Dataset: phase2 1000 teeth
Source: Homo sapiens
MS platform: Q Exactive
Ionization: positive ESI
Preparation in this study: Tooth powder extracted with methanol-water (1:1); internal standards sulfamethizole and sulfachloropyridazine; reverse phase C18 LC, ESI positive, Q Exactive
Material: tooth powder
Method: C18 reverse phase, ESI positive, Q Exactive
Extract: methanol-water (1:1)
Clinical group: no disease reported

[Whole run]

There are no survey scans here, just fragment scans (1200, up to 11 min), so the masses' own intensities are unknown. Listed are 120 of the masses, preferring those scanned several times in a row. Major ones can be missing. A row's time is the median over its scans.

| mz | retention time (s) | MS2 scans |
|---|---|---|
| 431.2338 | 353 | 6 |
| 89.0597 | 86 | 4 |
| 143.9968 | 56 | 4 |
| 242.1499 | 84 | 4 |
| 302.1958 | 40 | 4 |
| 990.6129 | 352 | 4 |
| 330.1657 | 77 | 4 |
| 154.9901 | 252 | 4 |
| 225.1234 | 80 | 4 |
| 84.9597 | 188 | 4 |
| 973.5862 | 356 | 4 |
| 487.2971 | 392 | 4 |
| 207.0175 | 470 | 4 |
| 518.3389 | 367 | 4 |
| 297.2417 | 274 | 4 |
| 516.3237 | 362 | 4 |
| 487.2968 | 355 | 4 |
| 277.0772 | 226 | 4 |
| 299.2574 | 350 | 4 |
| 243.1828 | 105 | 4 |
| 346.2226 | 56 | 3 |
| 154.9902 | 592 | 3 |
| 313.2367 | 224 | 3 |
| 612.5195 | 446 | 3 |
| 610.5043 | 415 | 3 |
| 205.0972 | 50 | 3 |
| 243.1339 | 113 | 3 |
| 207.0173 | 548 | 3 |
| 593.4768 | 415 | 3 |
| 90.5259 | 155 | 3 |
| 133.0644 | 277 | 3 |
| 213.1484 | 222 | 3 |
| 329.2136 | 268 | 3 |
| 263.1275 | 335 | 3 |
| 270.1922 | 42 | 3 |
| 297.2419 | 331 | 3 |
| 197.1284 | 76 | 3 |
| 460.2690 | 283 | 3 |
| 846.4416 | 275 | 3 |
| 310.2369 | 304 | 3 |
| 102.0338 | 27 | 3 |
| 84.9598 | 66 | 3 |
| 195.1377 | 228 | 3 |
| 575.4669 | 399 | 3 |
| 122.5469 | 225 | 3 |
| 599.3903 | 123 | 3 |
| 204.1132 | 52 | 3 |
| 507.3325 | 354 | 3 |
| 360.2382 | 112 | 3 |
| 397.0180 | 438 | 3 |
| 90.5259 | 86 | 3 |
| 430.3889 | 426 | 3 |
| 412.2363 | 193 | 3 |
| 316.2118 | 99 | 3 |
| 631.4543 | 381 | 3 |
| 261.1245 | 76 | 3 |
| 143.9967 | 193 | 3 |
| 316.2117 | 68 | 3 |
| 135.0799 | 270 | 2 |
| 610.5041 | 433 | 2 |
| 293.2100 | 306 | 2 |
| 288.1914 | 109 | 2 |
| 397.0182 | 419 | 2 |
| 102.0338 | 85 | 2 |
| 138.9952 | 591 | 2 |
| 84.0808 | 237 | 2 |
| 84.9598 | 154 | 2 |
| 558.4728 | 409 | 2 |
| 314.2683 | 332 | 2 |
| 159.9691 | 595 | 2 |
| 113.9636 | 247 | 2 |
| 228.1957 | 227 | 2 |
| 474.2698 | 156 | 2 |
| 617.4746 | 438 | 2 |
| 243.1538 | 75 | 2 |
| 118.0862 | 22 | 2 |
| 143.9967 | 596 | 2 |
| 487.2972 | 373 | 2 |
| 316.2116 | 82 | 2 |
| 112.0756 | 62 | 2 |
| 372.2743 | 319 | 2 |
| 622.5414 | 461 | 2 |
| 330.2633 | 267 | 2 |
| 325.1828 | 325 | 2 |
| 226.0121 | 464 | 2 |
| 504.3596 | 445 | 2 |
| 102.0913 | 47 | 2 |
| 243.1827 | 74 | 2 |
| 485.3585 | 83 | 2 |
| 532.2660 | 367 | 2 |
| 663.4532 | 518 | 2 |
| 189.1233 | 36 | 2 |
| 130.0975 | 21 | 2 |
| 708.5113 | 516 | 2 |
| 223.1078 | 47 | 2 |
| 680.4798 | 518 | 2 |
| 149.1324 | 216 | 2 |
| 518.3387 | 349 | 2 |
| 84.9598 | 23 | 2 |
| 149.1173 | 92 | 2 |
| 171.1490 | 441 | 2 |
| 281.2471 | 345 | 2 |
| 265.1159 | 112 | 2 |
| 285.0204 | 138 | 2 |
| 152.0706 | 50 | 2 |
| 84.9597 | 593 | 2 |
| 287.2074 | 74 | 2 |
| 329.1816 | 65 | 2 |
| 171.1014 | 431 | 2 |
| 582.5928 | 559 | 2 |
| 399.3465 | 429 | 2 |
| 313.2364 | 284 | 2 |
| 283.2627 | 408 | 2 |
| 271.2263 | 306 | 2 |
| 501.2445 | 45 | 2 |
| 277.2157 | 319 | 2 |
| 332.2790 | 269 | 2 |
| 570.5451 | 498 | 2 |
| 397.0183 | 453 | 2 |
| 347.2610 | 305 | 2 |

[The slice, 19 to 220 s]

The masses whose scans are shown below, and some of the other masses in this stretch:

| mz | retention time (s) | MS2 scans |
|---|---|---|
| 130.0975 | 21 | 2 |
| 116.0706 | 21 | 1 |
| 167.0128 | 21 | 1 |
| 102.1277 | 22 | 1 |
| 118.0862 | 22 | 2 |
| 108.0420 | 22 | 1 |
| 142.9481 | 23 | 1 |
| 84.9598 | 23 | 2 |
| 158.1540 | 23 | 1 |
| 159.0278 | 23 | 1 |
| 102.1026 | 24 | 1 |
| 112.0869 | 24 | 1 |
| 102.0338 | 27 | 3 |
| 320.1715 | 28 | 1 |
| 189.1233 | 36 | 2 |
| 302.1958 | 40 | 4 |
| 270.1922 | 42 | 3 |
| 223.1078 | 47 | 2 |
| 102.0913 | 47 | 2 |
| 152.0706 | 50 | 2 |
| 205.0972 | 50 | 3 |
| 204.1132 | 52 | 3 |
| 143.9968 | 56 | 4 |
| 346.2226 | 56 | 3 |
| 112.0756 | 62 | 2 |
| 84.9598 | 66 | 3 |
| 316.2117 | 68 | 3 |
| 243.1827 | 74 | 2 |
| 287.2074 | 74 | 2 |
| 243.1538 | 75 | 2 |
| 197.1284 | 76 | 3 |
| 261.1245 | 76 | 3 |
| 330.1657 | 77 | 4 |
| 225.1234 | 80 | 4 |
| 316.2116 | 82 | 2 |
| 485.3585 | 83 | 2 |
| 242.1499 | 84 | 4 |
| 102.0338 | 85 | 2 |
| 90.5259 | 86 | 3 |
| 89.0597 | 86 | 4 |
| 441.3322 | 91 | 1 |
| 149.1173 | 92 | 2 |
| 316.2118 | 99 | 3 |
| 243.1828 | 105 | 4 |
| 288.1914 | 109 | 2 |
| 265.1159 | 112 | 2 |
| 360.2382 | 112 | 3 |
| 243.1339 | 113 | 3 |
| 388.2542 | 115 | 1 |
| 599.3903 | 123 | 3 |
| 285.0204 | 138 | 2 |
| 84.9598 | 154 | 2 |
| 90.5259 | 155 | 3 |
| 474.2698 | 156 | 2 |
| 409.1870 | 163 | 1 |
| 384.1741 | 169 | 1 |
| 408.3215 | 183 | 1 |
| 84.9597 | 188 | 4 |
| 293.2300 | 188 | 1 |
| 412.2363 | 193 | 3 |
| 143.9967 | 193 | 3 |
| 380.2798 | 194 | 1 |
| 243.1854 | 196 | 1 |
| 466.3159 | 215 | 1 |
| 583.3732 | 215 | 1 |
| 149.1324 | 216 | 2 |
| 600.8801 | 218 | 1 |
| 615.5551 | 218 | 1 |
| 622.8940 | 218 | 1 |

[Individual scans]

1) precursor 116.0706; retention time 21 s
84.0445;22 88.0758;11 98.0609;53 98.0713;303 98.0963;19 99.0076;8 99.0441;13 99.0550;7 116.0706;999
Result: The ion is C5H10NO2+.

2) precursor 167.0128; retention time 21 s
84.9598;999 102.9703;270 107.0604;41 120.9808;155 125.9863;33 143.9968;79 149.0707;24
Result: Reads as inorganic or metal-containing ion.

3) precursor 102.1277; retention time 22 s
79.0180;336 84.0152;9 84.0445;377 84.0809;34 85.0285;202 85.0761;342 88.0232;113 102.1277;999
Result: Tentative composition C6H16N+.

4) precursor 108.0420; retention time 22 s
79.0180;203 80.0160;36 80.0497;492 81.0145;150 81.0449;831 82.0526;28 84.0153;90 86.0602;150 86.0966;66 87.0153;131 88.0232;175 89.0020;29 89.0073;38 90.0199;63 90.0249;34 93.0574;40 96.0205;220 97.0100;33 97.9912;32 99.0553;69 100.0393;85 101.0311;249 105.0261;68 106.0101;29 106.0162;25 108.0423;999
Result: Unassigned.

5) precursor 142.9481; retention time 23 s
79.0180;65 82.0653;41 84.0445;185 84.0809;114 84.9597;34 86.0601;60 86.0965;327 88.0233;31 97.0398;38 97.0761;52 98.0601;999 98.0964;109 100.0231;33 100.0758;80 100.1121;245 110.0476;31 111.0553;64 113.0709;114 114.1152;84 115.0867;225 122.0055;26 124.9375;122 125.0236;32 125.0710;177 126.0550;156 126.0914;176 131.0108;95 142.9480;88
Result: Mass differences fit H2O to 124.9375.

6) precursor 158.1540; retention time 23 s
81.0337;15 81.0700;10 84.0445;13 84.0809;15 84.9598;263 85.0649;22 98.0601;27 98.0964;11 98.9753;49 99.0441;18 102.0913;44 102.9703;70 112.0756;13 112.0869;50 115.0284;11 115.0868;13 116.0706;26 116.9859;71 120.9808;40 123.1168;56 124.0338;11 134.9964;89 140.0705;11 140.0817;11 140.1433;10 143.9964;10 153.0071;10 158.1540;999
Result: The ion is C9H20NO+. This scan alone may not settle the call.

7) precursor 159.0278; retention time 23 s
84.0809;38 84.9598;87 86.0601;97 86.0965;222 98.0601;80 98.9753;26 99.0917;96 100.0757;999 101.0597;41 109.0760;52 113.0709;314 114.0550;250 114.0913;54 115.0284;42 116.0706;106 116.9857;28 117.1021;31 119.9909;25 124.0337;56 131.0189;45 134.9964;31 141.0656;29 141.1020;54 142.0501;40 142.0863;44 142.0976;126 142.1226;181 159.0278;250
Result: Tentative composition C5H4N4NaO+. This ion alone may not settle the call. Some main peaks are unassigned, so the spectrum may be mixed.

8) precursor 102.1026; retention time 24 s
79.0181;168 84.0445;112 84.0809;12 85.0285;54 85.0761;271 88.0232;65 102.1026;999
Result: C4H12N3+; most likely C4H11N3 as [M+H]+. No structure assigned.

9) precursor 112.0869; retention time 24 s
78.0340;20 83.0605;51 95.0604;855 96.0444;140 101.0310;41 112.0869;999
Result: Best structure, with high confidence: Histamine, NCCc1c[nH]cn1 (C5H9N3, [M+H]+). Class: Organonitrogen compounds.
Structure candidates for C5H9N3 [M+H]+, most likely first: Histamine, NCCc1c[nH]cn1: 94% | something else: 6%
Peaks: 112.0869: C5H10N3+ precursor | 95.0604: C5H7N2+ | 83.0605: C4H7N2+

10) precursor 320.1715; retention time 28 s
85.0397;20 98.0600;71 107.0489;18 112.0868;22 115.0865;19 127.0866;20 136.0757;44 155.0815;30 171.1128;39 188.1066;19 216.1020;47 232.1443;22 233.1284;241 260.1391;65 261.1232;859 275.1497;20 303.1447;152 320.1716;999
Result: C15H22N5O3+; most likely C15H21N5O3 as [M+H]+. No structure assigned.
Structure candidates for C15H21N5O3 [M+H]+, most likely first: N=C(N)NCCCC1NC(=O)C(Cc2ccc(O)cc2)NC1=O: 50% | something else: 50%
Peaks: 320.1716: C15H22N5O3+ precursor | 303.1447: C15H19N4O3+ | 261.1232: C14H17N2O3+ | 260.1391: C14H18N3O2+ | 233.1284: C13H17N2O2+ | 216.1020: C13H14NO2+ | 171.1128: C8H15N2O2+ | 136.0757: C8H10NO+ | 98.0600: C5H8NO+

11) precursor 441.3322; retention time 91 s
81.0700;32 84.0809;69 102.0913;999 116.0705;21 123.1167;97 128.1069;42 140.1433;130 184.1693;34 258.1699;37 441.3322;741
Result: The ion is C24H45N2O5+. Class: Piperidines.
Peaks: 441.3322: C24H45N2O5+ precursor | 140.1433: C9H18N+ | 128.1069: C7H14NO+ | 123.1167: C9H15+ | 102.0913: C5H12NO+ | 84.0809: C5H10N+

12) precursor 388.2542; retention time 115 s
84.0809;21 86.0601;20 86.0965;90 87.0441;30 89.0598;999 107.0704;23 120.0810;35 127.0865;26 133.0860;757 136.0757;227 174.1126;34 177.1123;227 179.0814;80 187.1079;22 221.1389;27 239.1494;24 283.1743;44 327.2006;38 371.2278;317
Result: The ion is C16H38NO9+. Class: Organooxygen compounds.
Peaks: 371.2278: C16H35O9+ | 283.1743: C12H27O7+ | 177.1123: C8H17O4+ | 133.0860: C6H13O3+ | 89.0598: C4H9O2+

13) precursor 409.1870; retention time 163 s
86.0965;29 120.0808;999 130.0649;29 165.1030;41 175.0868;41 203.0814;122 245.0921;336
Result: C22H25N4O4+; most likely C22H24N4O4 as [M+H]+. No structure assigned. Class: Carboxylic acids and derivatives.
Structure candidates for C22H24N4O4 [M+H]+, most likely first: NC(=O)C(Cc1ccccc1)NC(=O)CC1NC(=O)C(Cc2ccccc2)NC1=O: 50% | something else: 50%
Peaks: 245.0921: C13H13N2O3+ | 203.0814: C11H11N2O2+ | 175.0868: C10H11N2O+ | 165.1030: C9H13N2O+ | 120.0808: C8H10N+

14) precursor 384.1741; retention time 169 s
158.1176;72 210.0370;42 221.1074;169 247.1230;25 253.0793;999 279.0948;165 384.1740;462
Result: [M+H]+ of Quetiapine (C21H25N3O2S); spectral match. OCCOCCN1CCN(C2=Nc3ccccc3Sc3ccccc32)CC1. Class: Organoheterocyclic compounds / Benzothiazepines.
Peaks: 384.1740: C21H26N3O2S+ precursor | 279.0948: C17H15N2S+ | 253.0793: C15H13N2S+ | 247.1230: C17H15N2+ | 221.1074: C15H13N2+ | 210.0370: C13H8NS+ from *C1=Nc2ccccc2Sc2ccccc21 | 158.1176: C8H16NO2+

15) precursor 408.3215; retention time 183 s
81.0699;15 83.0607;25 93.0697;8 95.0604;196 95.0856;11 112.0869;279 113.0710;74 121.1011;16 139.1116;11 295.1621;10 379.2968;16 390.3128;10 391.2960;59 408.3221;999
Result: C23H42N3O3+; most likely C23H41N3O3 as [M+H]+. No structure assigned. Class: Fatty Acyls.
Structure candidates for C23H41N3O3 [M+H]+, most likely first: O=C(O)CCCCCCCCCCCCCCCCC(=O)NCCc1cnc[nH]1 (in silico): 11% | CCCCCCCCCCCCCCCCC(=O)NC(Cc1ncc[nH]1)C(=O)O: 9% | 2-(heptadecanoylamino)-3-(1H-imidazol-5-yl)propanoic acid, CCCCCCCCCCCCCCCCC(=O)NC(Cc1cnc[nH]1)C(=O)O (in silico): 3% | something else: 77%
Peaks: 408.3221: C23H42N3O3+ precursor | 391.2960: C23H39N2O3+ | 379.2968: C22H39N2O3+ | 121.1011: C9H13+ | 113.0710: C5H9N2O+ | 112.0869: C5H10N3+ | 95.0604: C5H7N2+ | 83.0607: C4H7N2+ | 81.0699: C6H9+

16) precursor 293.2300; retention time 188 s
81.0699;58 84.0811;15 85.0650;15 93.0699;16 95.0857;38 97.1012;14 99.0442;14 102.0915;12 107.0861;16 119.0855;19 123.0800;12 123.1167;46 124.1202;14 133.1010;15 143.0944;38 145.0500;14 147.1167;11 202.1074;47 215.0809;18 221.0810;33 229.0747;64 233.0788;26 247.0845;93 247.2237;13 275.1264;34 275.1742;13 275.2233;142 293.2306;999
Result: Tentative composition C18H30NO2+. What was isolated is the M+1 isotope of that ion.

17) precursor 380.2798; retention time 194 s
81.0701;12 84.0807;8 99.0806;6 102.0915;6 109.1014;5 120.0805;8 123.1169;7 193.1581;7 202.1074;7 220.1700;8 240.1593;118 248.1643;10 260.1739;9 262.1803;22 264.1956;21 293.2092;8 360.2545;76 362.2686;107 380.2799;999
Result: C22H38NO4+; most likely C22H37NO4 as [M+H]+. No structure assigned.
Structure candidates for C22H37NO4 [M+H]+, most likely first: CN=C(CC(C)C)C1C(=O)C(CCC(C)C)C(O)(C(=O)CCC(C)C)C1=O: 15% | something else: 85%
Peaks: 380.2799: C22H38NO4+ precursor | 362.2686: C22H36NO3+ | 264.1956: C16H26NO2+ | 262.1803: C16H24NO2+ | 248.1643: C15H22NO2+ | 240.1593: C13H22NO3+ | 220.1700: C14H22NO+ | 202.1074: C9H16NO4+ | 193.1581: C13H21O+ | 123.1169: C9H15+ | 120.0805: C8H10N+ | 109.1014: C8H13+ | 102.0915: C5H12NO+ | 99.0806: C6H11O+ | 84.0807: C5H10N+ | 81.0701: C6H9+

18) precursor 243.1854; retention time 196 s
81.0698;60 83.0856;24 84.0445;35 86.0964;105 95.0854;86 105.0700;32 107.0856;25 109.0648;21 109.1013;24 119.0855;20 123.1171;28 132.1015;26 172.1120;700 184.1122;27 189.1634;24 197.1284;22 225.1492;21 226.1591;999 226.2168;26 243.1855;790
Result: C16H23N2+; most likely C16H22N2 as [M+H]+. No structure assigned.
Peaks: 243.1855: C16H23N2+ precursor | 226.1591: C16H20N+ | 172.1120: C12H14N+ | 95.0854: C7H11+ | 86.0964: C5H12N+ | 81.0698: C6H9+

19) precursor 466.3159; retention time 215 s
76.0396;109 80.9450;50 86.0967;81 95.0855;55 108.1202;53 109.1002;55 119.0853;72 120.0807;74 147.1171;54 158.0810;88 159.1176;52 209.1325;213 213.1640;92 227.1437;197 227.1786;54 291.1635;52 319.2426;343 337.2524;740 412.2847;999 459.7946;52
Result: Level 3: C26H43NO6 | [M+H]+ | glycocholic acid or isomer | CC(CCC(=O)NCC(=O)O)C1CCC2C3C(O)CC4CC(O)CCC4(C)C3CC(O)C12C. Class: Lipids and lipid-like molecules > Steroids and steroid derivatives.
Peaks: 412.2847: C26H38NO3+ | 337.2524: C24H33O+ | 319.2426: C24H31+ | 227.1786: C17H23+ | 227.1437: C16H19O+ | 213.1640: C16H21+ | 209.1325: C16H17+ | 159.1176: C12H15+ | 158.0810: C7H12NO3+ | 76.0396: C2H6NO2+

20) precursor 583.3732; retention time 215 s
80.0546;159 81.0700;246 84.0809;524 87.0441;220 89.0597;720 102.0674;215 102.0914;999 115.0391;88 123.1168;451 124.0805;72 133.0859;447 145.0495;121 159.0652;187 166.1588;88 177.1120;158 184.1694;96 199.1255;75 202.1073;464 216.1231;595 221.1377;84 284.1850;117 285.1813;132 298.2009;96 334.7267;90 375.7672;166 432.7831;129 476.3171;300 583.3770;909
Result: Small ions: 166.1588 C11H20N+, 133.0859 C6H13O3+, 123.1168 C9H15+, 115.0391 C5H7O3+, 102.0914 C5H12NO+, 89.0597 C4H9O2+, 87.0441 C4H7O2+, 84.0809 C5H10N+, 81.0700 C6H9+.

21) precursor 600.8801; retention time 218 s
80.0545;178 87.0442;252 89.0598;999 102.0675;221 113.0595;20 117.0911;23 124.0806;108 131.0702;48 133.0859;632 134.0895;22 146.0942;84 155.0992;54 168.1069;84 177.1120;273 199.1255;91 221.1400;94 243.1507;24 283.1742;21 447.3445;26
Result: Small ions: 133.0859 C6H13O3+, 89.0598 C4H9O2+, 87.0442 C4H7O2+.

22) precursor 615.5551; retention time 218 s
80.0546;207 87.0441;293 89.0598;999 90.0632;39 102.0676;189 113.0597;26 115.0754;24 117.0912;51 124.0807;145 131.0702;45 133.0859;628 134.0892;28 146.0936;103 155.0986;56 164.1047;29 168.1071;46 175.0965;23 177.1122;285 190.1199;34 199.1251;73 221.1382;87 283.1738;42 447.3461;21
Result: Small ions: 133.0859 C6H13O3+, 117.0912 C6H13O2+, 89.0598 C4H9O2+, 87.0441 C4H7O2+.

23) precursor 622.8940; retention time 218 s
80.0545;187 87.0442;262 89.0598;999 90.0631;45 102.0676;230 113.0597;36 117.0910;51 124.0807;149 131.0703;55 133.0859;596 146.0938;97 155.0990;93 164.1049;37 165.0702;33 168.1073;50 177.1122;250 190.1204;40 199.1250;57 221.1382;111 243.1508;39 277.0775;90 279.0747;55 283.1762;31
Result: Small ions: 133.0859 C6H13O3+, 131.0703 C6H11O3+, 117.0910 C6H13O2+, 89.0598 C4H9O2+, 87.0442 C4H7O2+.

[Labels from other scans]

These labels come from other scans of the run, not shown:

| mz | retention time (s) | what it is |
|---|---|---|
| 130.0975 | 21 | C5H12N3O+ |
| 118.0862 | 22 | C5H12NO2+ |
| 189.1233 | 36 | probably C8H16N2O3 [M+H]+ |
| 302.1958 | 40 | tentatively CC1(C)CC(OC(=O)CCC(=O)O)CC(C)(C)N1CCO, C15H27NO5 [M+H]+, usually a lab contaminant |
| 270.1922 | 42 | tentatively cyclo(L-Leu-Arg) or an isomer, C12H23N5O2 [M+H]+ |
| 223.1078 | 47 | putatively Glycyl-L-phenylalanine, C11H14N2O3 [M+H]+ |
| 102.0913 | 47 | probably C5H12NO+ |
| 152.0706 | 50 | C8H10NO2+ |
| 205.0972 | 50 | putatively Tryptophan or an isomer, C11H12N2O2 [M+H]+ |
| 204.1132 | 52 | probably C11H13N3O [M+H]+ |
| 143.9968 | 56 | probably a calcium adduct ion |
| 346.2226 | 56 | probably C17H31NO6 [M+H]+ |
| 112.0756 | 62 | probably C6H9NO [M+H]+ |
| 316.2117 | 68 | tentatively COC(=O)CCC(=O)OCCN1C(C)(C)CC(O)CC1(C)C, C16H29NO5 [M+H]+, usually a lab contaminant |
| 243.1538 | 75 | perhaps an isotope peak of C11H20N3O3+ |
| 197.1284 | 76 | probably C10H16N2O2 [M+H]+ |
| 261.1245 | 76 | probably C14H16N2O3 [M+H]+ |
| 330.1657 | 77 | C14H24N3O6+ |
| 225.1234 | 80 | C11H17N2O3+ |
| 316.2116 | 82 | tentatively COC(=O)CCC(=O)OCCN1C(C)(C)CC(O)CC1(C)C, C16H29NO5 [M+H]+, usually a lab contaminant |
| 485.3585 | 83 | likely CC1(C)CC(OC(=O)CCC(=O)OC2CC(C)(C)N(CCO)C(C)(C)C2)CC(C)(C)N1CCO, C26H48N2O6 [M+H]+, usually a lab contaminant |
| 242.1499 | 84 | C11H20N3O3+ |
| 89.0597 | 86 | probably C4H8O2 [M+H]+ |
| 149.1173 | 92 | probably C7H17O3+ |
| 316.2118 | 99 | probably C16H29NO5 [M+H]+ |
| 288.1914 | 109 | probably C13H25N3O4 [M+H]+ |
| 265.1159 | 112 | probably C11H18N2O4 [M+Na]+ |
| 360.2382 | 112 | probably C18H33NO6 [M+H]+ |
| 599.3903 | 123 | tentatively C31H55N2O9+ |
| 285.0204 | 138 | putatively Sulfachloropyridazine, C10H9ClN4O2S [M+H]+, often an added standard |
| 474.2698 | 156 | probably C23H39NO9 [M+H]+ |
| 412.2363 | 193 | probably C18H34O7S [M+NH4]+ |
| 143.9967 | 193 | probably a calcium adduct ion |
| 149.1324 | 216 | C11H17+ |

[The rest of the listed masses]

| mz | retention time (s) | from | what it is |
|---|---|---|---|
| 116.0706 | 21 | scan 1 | probably C5H10NO2+ |
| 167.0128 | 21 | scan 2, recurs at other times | probably an inorganic or metal-containing ion (perhaps background, or a peak's tail) |
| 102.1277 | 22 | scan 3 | tentatively C6H16N+ |
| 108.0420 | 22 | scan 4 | unknown |
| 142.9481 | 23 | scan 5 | unknown |
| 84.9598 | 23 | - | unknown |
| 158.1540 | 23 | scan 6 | probably C9H20NO+ |
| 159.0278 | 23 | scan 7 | tentatively C5H4N4NaO+ (the spectrum may be mixed) |
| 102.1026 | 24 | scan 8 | probably C4H11N3 [M+H]+ |
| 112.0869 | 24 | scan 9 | Histamine, C5H9N3 [M+H]+ |
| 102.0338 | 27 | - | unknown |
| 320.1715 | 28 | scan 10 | probably C15H21N5O3 [M+H]+ |
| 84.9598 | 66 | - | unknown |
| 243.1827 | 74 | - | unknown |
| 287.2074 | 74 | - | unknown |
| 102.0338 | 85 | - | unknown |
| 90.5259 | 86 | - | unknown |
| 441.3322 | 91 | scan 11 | C24H45N2O5+ |
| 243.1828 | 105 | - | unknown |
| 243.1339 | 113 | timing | probably [M+H]+ of the molecule that gives 265.1159 (C11H18N2O4) |
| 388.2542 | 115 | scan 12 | C16H38NO9+ |
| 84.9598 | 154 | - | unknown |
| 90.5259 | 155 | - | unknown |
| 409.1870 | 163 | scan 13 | probably C22H24N4O4 [M+H]+ |
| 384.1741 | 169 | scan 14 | putatively Quetiapine, C21H25N3O2S [M+H]+ |
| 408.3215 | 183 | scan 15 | probably C23H41N3O3 [M+H]+ |
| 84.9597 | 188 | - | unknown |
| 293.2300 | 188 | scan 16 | perhaps an isotope peak of C18H30NO2+ |
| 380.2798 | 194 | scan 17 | probably C22H37NO4 [M+H]+ |
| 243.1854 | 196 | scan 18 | probably C16H22N2 [M+H]+ |
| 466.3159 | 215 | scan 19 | tentatively glycocholic acid or an isomer, C26H43NO6 [M+H]+ |
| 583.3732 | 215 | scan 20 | unknown |
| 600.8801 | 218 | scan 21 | unknown |
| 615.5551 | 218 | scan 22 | unknown |
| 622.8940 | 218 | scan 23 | unknown |

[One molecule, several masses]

- At 112 s, 2 masses probably come from one molecule, C11H18N2O4: 265.1159 [M+Na]+ and 243.1339 [M+H]+.